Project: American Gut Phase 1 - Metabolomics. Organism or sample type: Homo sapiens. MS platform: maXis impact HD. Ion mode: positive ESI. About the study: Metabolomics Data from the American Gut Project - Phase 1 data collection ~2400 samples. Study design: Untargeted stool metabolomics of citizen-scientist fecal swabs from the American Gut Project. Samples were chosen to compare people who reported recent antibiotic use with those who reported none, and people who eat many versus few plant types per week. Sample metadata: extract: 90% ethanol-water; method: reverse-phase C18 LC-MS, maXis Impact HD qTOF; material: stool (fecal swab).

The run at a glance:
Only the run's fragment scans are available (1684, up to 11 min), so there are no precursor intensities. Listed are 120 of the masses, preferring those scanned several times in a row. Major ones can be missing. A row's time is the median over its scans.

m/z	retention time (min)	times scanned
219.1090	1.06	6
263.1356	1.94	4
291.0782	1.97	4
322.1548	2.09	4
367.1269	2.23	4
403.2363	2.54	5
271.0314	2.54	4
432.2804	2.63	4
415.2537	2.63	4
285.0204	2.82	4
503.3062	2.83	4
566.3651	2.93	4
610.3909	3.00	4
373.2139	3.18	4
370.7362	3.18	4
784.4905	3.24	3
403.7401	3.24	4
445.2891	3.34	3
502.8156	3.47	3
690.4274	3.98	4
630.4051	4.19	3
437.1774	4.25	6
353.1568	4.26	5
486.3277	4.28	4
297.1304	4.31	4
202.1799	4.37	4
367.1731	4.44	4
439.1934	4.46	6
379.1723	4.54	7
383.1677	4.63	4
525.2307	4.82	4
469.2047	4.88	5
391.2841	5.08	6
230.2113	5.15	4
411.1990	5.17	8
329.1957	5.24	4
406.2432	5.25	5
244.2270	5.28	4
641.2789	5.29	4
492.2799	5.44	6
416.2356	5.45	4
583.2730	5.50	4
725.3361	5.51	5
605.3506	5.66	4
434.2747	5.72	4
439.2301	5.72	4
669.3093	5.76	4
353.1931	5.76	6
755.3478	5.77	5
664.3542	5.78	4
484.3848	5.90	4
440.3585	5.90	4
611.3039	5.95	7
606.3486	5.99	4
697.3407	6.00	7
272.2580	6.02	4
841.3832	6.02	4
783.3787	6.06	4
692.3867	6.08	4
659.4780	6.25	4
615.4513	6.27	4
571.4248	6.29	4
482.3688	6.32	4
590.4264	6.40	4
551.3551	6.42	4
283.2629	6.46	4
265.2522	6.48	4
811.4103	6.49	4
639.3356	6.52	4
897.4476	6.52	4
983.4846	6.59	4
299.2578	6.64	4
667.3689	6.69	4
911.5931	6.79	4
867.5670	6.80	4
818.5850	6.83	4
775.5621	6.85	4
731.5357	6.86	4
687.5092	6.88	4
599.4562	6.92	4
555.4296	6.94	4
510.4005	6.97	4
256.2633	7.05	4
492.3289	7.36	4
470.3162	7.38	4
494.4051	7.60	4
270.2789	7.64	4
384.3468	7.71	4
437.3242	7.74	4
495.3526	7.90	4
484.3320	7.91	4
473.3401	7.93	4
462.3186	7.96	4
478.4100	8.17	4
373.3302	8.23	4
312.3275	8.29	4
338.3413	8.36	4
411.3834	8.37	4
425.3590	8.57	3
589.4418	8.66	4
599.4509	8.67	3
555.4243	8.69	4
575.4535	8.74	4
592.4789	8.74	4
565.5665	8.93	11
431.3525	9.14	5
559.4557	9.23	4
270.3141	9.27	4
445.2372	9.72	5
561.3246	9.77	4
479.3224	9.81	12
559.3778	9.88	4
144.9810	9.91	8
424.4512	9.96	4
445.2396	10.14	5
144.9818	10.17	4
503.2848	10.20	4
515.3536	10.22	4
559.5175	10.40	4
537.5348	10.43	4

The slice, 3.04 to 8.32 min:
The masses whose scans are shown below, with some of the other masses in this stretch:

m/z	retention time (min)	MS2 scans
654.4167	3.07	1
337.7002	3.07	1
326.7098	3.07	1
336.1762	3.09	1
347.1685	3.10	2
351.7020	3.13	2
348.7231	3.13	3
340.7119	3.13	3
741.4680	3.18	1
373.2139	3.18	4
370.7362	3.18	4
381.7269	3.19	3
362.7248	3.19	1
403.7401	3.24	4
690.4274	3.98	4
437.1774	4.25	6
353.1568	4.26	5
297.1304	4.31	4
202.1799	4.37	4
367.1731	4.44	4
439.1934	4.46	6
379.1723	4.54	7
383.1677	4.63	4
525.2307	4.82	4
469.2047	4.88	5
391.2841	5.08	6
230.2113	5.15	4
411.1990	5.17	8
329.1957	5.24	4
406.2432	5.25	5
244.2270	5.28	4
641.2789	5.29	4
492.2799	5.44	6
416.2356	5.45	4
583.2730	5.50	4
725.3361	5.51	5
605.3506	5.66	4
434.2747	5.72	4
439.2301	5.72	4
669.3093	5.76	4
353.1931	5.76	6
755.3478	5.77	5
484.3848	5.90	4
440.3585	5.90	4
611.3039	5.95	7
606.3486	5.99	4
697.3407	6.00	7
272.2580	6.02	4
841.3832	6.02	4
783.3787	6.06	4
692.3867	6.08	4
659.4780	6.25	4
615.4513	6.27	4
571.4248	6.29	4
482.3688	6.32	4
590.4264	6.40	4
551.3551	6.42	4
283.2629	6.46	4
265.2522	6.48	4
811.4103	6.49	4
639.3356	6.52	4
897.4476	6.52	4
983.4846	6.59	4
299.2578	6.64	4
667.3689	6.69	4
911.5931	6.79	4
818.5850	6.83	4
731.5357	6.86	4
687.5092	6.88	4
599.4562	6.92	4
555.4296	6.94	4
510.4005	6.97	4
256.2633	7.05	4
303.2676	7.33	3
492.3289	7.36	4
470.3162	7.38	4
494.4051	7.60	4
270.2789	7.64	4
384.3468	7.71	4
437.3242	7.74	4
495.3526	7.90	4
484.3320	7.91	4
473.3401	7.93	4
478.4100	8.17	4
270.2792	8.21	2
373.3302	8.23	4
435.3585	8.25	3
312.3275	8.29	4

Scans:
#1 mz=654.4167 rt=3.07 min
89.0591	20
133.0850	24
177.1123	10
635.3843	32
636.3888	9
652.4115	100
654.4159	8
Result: [M+NH4]+ of C28H58O15, probably HO-PEG14-OH, OCCOCCOCCOCCOCCOCCOCCOCCOCCOCCOCCOCCOCCOCCO. The selected precursor is its M+2 isotope peak. (p = 0.74)

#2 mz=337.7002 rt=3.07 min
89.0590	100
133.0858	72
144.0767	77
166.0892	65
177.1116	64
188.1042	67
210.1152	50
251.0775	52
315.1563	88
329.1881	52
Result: By mass alone: 89.0590 C4H9O2+. Commonly read as 89.0590 (polyethylene glycol unit), though other structures fit.

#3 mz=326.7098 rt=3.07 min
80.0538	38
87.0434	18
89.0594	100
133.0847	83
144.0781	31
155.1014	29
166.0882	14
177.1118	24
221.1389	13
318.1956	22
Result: By mass alone: 89.0594 C4H9O2+, 87.0434 C4H7O2+. Commonly read as 89.0594 (polyethylene glycol unit), though other structures fit.

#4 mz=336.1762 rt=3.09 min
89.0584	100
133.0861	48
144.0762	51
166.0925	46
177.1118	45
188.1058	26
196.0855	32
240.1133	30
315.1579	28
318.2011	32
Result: By mass alone: 144.0762 C5H10N3O2+, 133.0861 C6H13O3+. Commonly read as 133.0861 (polyethylene glycol unit), though other structures fit.

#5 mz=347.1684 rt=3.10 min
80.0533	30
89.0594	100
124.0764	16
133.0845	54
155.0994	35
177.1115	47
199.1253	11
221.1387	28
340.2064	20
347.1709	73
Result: By mass alone: 124.0764 C7H10NO+, 89.0594 C4H9O2+. Commonly read as 89.0594 (polyethylene glycol unit), though other structures fit.

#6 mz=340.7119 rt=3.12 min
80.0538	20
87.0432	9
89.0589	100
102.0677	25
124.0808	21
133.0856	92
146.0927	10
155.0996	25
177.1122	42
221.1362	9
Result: By mass alone: 89.0589 C4H9O2+, 87.0432 C4H7O2+. Commonly read as 89.0589 (polyethylene glycol unit), though other structures fit.

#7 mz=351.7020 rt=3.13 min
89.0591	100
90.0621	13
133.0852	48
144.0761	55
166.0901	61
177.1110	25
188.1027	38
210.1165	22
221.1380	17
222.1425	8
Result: By mass alone: 144.0761 C5H10N3O2+, 89.0591 C4H9O2+. Commonly read as 89.0591 (polyethylene glycol unit), though other structures fit.

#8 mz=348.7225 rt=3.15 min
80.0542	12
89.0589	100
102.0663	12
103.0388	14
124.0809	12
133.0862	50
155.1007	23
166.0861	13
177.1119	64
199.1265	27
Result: By mass alone: 133.0862 C6H13O3+, 103.0388 C4H7O3+, 89.0589 C4H9O2+. Commonly read as 133.0862 (polyethylene glycol unit), 89.0589 (polyethylene glycol unit), though other structures fit.

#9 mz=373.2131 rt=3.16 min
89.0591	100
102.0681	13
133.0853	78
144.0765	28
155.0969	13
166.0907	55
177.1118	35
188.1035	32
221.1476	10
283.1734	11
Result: Likely magnesium adduct ion: MgC11H33N4O8+. (p = 0.58)

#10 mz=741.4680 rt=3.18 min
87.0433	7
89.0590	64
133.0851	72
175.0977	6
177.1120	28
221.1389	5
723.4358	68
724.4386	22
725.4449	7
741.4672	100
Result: By mass alone: 89.0590 C4H9O2+, 87.0433 C4H7O2+. Commonly read as 89.0590 (polyethylene glycol unit), though other structures fit. Ranked ion formulas (unconfirmed): C42H65N2O9+ 0.22.

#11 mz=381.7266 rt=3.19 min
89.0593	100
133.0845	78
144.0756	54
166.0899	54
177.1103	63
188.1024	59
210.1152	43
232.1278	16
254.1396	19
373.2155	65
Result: By mass alone: 144.0756 C5H10N3O2+, 89.0593 C4H9O2+. Commonly read as 89.0593 (polyethylene glycol unit), though other structures fit.

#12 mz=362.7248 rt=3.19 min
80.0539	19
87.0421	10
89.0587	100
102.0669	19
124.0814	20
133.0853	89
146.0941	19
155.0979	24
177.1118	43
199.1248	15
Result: By mass alone: 89.0587 C4H9O2+. Commonly read as 89.0587 (polyethylene glycol unit), though other structures fit.

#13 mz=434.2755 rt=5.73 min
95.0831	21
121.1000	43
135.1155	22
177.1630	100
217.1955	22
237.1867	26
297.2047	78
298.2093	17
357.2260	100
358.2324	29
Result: Likely formula C21H36O8 ([M+NH4]+, ion C21H40NO8+). (p = 0.98). Class: Carboxylic acids and derivatives.
Peak formulas, by exact mass: 121.1000 = C9H13+; 177.1630 = C13H21+; 217.1955 = C16H25+; 297.2047 = C17H29O4+; 357.2260 = C19H33O6+
Ranked candidates for C21H36O8 [M+NH4]+: [7-acetyloxy-4,4-bis(3-acetyloxypropyl)heptyl] acetate, CC(=O)OCCCC(CCCOC(C)=O)(CCCOC(C)=O)CCCOC(C)=O: 7%; [(2S,3S,4R)-2,3,4-triacetyloxytridecyl] acetate, CCCCCCCCCC(OC(C)=O)C(OC(C)=O)C(COC(C)=O)OC(C)=O: 5%; none of these: 88%

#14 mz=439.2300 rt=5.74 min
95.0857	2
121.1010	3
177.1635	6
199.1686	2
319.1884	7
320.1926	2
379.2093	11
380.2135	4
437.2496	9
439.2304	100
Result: Comes out with scan 13, and together they fit one molecule, C21H36O8, as [M+NH4]+ there and [M+Na]+ here. So this ion is probably C21H36NaO8+.
Peak formulas, by exact mass: 95.0857 = C7H11+; 121.1010 = C9H13+; 177.1635 = C13H21+; 199.1686 = C12H23O2+; 379.2093 = C19H32NaO6+; 439.2304 = precursor

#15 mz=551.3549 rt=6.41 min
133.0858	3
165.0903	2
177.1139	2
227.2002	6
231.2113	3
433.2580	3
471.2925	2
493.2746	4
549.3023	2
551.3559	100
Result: Composition C29H52NaO8+; not identified further. This ion alone may not settle the call. (p = 0.90).
Peak formulas, by exact mass: 165.0903 = C10H13O2+; 227.2002 = C14H27O2+; 231.2113 = C17H27+; 493.2746 = C25H42NaO8+; 551.3559 = precursor

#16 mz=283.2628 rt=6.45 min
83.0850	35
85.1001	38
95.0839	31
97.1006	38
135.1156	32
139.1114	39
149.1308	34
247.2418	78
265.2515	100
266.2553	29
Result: Composition C18H35O2+; not identified further. (p = 1.00).
Peak formulas, by exact mass: 83.0850 = C6H11+; 85.1001 = C6H13+; 97.1006 = C7H13+; 135.1156 = C10H15+; 139.1114 = C9H15O+; 247.2418 = C18H31+; 265.2515 = C18H33O+

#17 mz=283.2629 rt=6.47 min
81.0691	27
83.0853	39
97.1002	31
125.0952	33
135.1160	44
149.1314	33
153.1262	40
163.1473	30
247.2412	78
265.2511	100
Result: Composition C18H35O2+; not identified further. (p = 1.00).
Peak formulas, by exact mass: 81.0691 = C6H9+; 83.0853 = C6H11+; 97.1002 = C7H13+; 125.0952 = C8H13O+; 135.1160 = C10H15+; 149.1314 = C11H17+; 153.1262 = C10H17O+; 247.2412 = C18H31+; 265.2511 = C18H33O+

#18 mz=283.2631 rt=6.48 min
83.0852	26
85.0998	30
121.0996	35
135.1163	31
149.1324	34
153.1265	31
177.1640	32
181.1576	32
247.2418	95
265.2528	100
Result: Composition C18H35O2+; not identified further. (p = 1.00).
Peak formulas, by exact mass: 83.0852 = C6H11+; 135.1163 = C10H15+; 149.1324 = C11H17+; 153.1265 = C10H17O+; 181.1576 = C12H21O+; 247.2418 = C18H31+; 265.2528 = C18H33O+

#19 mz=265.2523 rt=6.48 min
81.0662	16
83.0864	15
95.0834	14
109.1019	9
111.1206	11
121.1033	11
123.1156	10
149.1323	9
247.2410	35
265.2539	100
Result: Composition C18H33O+; not identified further.

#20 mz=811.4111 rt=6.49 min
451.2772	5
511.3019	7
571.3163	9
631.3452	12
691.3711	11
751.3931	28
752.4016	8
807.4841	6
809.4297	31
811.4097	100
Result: Tentative composition C39H64NaO16+. This scan alone may not settle the call. (p = 0.81).
Peak formulas, by exact mass: 511.3019 = C29H44NaO6+; 631.3452 = C33H52NaO10+; 691.3711 = C37H55O12+; 751.3931 = C39H59O14+; 811.4097 = precursor

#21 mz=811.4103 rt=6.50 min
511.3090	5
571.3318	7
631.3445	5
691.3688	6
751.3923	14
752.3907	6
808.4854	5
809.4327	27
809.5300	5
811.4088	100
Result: Tentative composition C41H63O16+. This scan alone may not settle the call.

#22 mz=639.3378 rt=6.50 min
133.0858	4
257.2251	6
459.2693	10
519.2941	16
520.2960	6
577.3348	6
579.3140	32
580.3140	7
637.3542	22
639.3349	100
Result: Tentative composition C31H52NaO12+. This scan alone may not settle the call. (p = 0.78).
Peak formulas, by exact mass: 133.0858 = C6H13O3+; 257.2251 = C19H29+; 459.2693 = C25H40NaO6+; 577.3348 = C30H50NaO9+; 579.3140 = C29H48NaO10+; 639.3349 = precursor

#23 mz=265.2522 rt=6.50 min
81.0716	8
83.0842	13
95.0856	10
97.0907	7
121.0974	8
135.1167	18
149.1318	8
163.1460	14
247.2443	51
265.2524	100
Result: Composition C18H33O+; not identified further.

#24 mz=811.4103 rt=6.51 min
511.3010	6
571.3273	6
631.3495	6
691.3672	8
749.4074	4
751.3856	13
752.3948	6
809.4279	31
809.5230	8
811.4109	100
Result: Tentative composition C41H63O16+. This scan alone may not settle the call.

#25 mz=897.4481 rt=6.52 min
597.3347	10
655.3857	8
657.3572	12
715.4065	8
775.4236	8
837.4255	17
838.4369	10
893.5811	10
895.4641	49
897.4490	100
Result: Tentative composition C43H70NaO18+. This scan alone may not settle the call. (p = 0.79).
Peak formulas, by exact mass: 657.3572 = C35H54NaO10+; 838.4369 = C43H66O16+•; 897.4490 = precursor

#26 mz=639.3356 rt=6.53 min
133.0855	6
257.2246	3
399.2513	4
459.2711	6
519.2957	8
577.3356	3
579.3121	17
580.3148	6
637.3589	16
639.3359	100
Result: Tentative composition C31H52NaO12+. This scan alone may not settle the call. (p = 0.79).
Peak formulas, by exact mass: 133.0855 = C6H13O3+; 399.2513 = C23H36NaO4+; 459.2711 = C25H40NaO6+; 519.2957 = C29H43O8+; 577.3356 = C30H50NaO9+; 579.3121 = C29H48NaO10+; 639.3359 = precursor

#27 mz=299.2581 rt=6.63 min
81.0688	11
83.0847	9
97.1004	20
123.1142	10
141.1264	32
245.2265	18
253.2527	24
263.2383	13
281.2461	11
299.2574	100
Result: Composition C18H35O3+; not identified further. (p = 1.00).
Peak formulas, by exact mass: 81.0688 = C6H9+; 83.0847 = C6H11+; 97.1004 = C7H13+; 141.1264 = C9H17O+; 245.2265 = C18H29+; 253.2527 = C17H33O+; 281.2461 = C18H33O2+; 299.2574 = precursor
Ranked candidates for C18H34O3 [M+H]+: FA 18:1+1O, CCCCCCCCC1OC1CCCCCCCC(=O)O: 25%; 10-Oxooctadecanoic acid, CCCCCCCCC(=O)CCCCCCCCC(=O)O: 4%; none of these: 71%

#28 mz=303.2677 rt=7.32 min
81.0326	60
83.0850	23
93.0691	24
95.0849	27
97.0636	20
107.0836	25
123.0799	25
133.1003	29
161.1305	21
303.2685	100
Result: Composition C21H35O+; not identified further. (p = 1.00).
Peak formulas, by exact mass: 81.0326 = C5H5O+; 83.0850 = C6H11+; 93.0691 = C7H9+; 95.0849 = C7H11+; 97.0636 = C6H9O+; 123.0799 = C8H11O+; 133.1003 = C10H13+; 303.2685 = precursor

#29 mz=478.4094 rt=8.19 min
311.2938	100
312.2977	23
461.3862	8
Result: Composition C26H56NO6+; not identified further. Much of the strong signal is not assigned to this ion.

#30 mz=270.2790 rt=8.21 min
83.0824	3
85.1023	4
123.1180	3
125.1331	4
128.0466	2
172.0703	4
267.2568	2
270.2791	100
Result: Tentative composition C17H36NO+.

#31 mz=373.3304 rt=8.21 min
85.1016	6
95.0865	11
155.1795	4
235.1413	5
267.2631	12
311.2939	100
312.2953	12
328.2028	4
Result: Likely formula C22H44O4 ([M+H]+, ion C22H45O4+). This scan alone may not settle the call. (p = 0.73).
Peak formulas, by exact mass: 85.1016 = C6H13+; 155.1795 = C11H23+; 311.2939 = C20H39O2+
Ranked candidates for C22H44O4 [M+H]+: 2-(2-hydroxyethoxy)ethyl octadecanoate, CCCCCCCCCCCCCCCCCC(=O)OCCOCCO: 35%; 2-(2-hydroxyethoxy)ethyl 16-methylheptadecanoate, CC(C)CCCCCCCCCCCCCCC(=O)OCCOCCO: 15%; 2-(2-hydroxyethoxy)ethyl 2-octyldecanoate, CCCCCCCCC(CCCCCCCC)C(=O)OCCOCCO: 6%; none of these: 44%

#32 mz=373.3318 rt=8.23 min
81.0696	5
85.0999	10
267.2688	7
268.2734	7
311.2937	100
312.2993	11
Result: Tentative composition C22H45O4+. This scan alone may not settle the call. (p = 0.82).
Peak formulas, by exact mass: 81.0696 = C6H9+; 267.2688 = C18H35O+; 311.2937 = C20H39O2+
Ranked candidates for C22H44O4 [M+H]+: 2-(2-hydroxyethoxy)ethyl octadecanoate, CCCCCCCCCCCCCCCCCC(=O)OCCOCCO: 31%; 2-(2-hydroxyethoxy)ethyl 16-methylheptadecanoate, CC(C)CCCCCCCCCCCCCCC(=O)OCCOCCO: 11%; 2-(2-hydroxyethoxy)ethyl 2-octyldecanoate, CCCCCCCCC(CCCCCCCC)C(=O)OCCOCCO: 3%; none of these: 55%

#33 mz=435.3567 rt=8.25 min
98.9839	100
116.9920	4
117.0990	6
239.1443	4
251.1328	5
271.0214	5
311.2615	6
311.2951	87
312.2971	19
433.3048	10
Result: [M+H]+ of C24H51O4P; a weak lead is didodecyl hydrogen phosphate, CCCCCCCCCCCCOP(=O)(O)OCCCCCCCCCCCC or something close to it.

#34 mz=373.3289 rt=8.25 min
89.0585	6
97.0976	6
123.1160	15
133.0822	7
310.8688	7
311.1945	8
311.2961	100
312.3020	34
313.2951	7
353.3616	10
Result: Composition C22H45O4+; not identified further. This scan alone may not settle the call.

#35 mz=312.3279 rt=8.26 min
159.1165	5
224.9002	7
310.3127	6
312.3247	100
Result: Tentative composition C20H42NO+. This scan alone may not settle the call.

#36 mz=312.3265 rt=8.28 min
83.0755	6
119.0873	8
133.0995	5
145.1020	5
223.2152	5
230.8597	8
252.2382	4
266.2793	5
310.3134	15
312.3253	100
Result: Tentative composition C20H42NO+. This scan alone may not settle the call.

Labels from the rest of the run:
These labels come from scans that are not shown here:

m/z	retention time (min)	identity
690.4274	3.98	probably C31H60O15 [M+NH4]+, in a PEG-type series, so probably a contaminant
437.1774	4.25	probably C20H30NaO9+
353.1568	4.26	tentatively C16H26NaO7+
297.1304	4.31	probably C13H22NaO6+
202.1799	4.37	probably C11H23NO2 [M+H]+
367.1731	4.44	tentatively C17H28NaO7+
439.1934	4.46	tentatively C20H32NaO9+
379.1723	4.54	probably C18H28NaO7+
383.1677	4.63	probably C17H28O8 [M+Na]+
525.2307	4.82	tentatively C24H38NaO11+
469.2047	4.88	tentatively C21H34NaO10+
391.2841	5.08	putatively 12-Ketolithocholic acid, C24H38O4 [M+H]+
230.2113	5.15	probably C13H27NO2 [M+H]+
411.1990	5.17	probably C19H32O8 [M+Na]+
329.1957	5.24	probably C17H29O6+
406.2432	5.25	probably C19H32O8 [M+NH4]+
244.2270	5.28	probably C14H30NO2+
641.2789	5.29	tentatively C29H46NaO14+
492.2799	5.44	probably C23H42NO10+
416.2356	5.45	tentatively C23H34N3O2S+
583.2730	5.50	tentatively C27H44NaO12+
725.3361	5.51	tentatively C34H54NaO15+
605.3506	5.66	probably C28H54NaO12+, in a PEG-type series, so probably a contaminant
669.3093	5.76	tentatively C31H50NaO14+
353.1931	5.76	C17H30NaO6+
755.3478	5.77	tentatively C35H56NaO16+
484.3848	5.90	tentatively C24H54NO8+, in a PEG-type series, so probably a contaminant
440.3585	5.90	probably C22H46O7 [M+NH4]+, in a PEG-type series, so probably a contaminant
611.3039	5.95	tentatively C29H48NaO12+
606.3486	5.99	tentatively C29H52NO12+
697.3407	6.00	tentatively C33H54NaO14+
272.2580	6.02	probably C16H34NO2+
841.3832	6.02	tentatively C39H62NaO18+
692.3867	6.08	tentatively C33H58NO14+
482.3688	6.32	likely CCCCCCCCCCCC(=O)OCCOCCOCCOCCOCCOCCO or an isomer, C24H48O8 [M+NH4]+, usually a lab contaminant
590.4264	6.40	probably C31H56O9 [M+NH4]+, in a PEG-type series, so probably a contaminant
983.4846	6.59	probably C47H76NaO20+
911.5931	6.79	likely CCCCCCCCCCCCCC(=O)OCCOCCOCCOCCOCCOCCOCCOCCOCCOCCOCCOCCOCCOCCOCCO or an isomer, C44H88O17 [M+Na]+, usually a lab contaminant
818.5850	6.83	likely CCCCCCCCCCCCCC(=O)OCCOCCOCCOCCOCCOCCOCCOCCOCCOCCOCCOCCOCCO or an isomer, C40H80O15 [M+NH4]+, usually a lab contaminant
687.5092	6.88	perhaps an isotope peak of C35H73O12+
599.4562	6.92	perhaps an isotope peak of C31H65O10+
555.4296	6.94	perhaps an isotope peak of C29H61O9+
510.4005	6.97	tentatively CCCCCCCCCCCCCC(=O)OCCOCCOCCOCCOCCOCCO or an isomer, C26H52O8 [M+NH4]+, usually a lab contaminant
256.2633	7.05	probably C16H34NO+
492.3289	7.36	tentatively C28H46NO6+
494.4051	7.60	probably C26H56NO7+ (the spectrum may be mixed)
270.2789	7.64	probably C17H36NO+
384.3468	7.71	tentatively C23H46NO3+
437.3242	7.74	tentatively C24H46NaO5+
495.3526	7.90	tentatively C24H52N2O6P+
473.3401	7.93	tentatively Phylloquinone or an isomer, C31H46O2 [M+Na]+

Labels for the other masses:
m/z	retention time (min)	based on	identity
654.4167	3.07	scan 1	perhaps an isotope peak of C28H62NO15+
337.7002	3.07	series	likely a PEG-type polymer or detergent, one of a series 44.026 Da apart in neutral mass
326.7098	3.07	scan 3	no label
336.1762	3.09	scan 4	no label
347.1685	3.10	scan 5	no label
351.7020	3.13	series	likely a PEG-type polymer or detergent, one of a series 44.026 Da apart in neutral mass
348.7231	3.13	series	likely a PEG-type polymer or detergent, one of a series 44.026 Da apart in neutral mass
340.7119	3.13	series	likely a PEG-type polymer or detergent, one of a series 44.026 Da apart in neutral mass
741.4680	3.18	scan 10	no label
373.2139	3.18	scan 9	probably a magnesium adduct ion
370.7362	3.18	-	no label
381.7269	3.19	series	likely a PEG-type polymer or detergent, one of a series 44.026 Da apart in neutral mass
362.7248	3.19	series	likely a PEG-type polymer or detergent, one of a series 44.026 Da apart in neutral mass
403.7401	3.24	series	likely a PEG-type polymer or detergent, one of a series 44.026 Da apart in neutral mass
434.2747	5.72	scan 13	probably C21H36O8 [M+NH4]+
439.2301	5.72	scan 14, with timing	probably [M+Na]+ of the molecule that gives 434.2747 (C21H36O8)
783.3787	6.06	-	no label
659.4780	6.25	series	likely a PEG-type polymer or detergent, one of a series 44.026 Da apart in neutral mass
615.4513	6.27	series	likely a PEG-type polymer or detergent, one of a series 44.026 Da apart in neutral mass
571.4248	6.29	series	likely a PEG-type polymer or detergent, one of a series 44.026 Da apart in neutral mass
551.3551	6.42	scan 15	probably C29H52NaO8+
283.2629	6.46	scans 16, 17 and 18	C18H35O2+
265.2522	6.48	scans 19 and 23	probably C18H33O+
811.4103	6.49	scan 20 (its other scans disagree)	tentatively C39H64NaO16+
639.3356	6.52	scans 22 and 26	tentatively C31H52NaO12+
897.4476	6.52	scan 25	tentatively C43H70NaO18+
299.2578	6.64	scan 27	C18H35O3+
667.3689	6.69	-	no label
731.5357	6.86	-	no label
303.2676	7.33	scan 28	C21H35O+
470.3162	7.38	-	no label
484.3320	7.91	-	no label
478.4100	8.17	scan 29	probably C26H56NO6+ (the spectrum may be mixed)
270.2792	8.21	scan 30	tentatively C17H36NO+
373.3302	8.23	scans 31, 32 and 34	probably C22H44O4 [M+H]+
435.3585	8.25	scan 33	tentatively didodecyl hydrogen phosphate or an isomer, C24H51O4P [M+H]+, usually a lab contaminant
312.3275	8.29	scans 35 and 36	tentatively C20H42NO+

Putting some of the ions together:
- At 5.72 min, 2 masses probably come from one molecule, C21H36O8: 434.2747 [M+NH4]+ and 439.2301 [M+Na]+.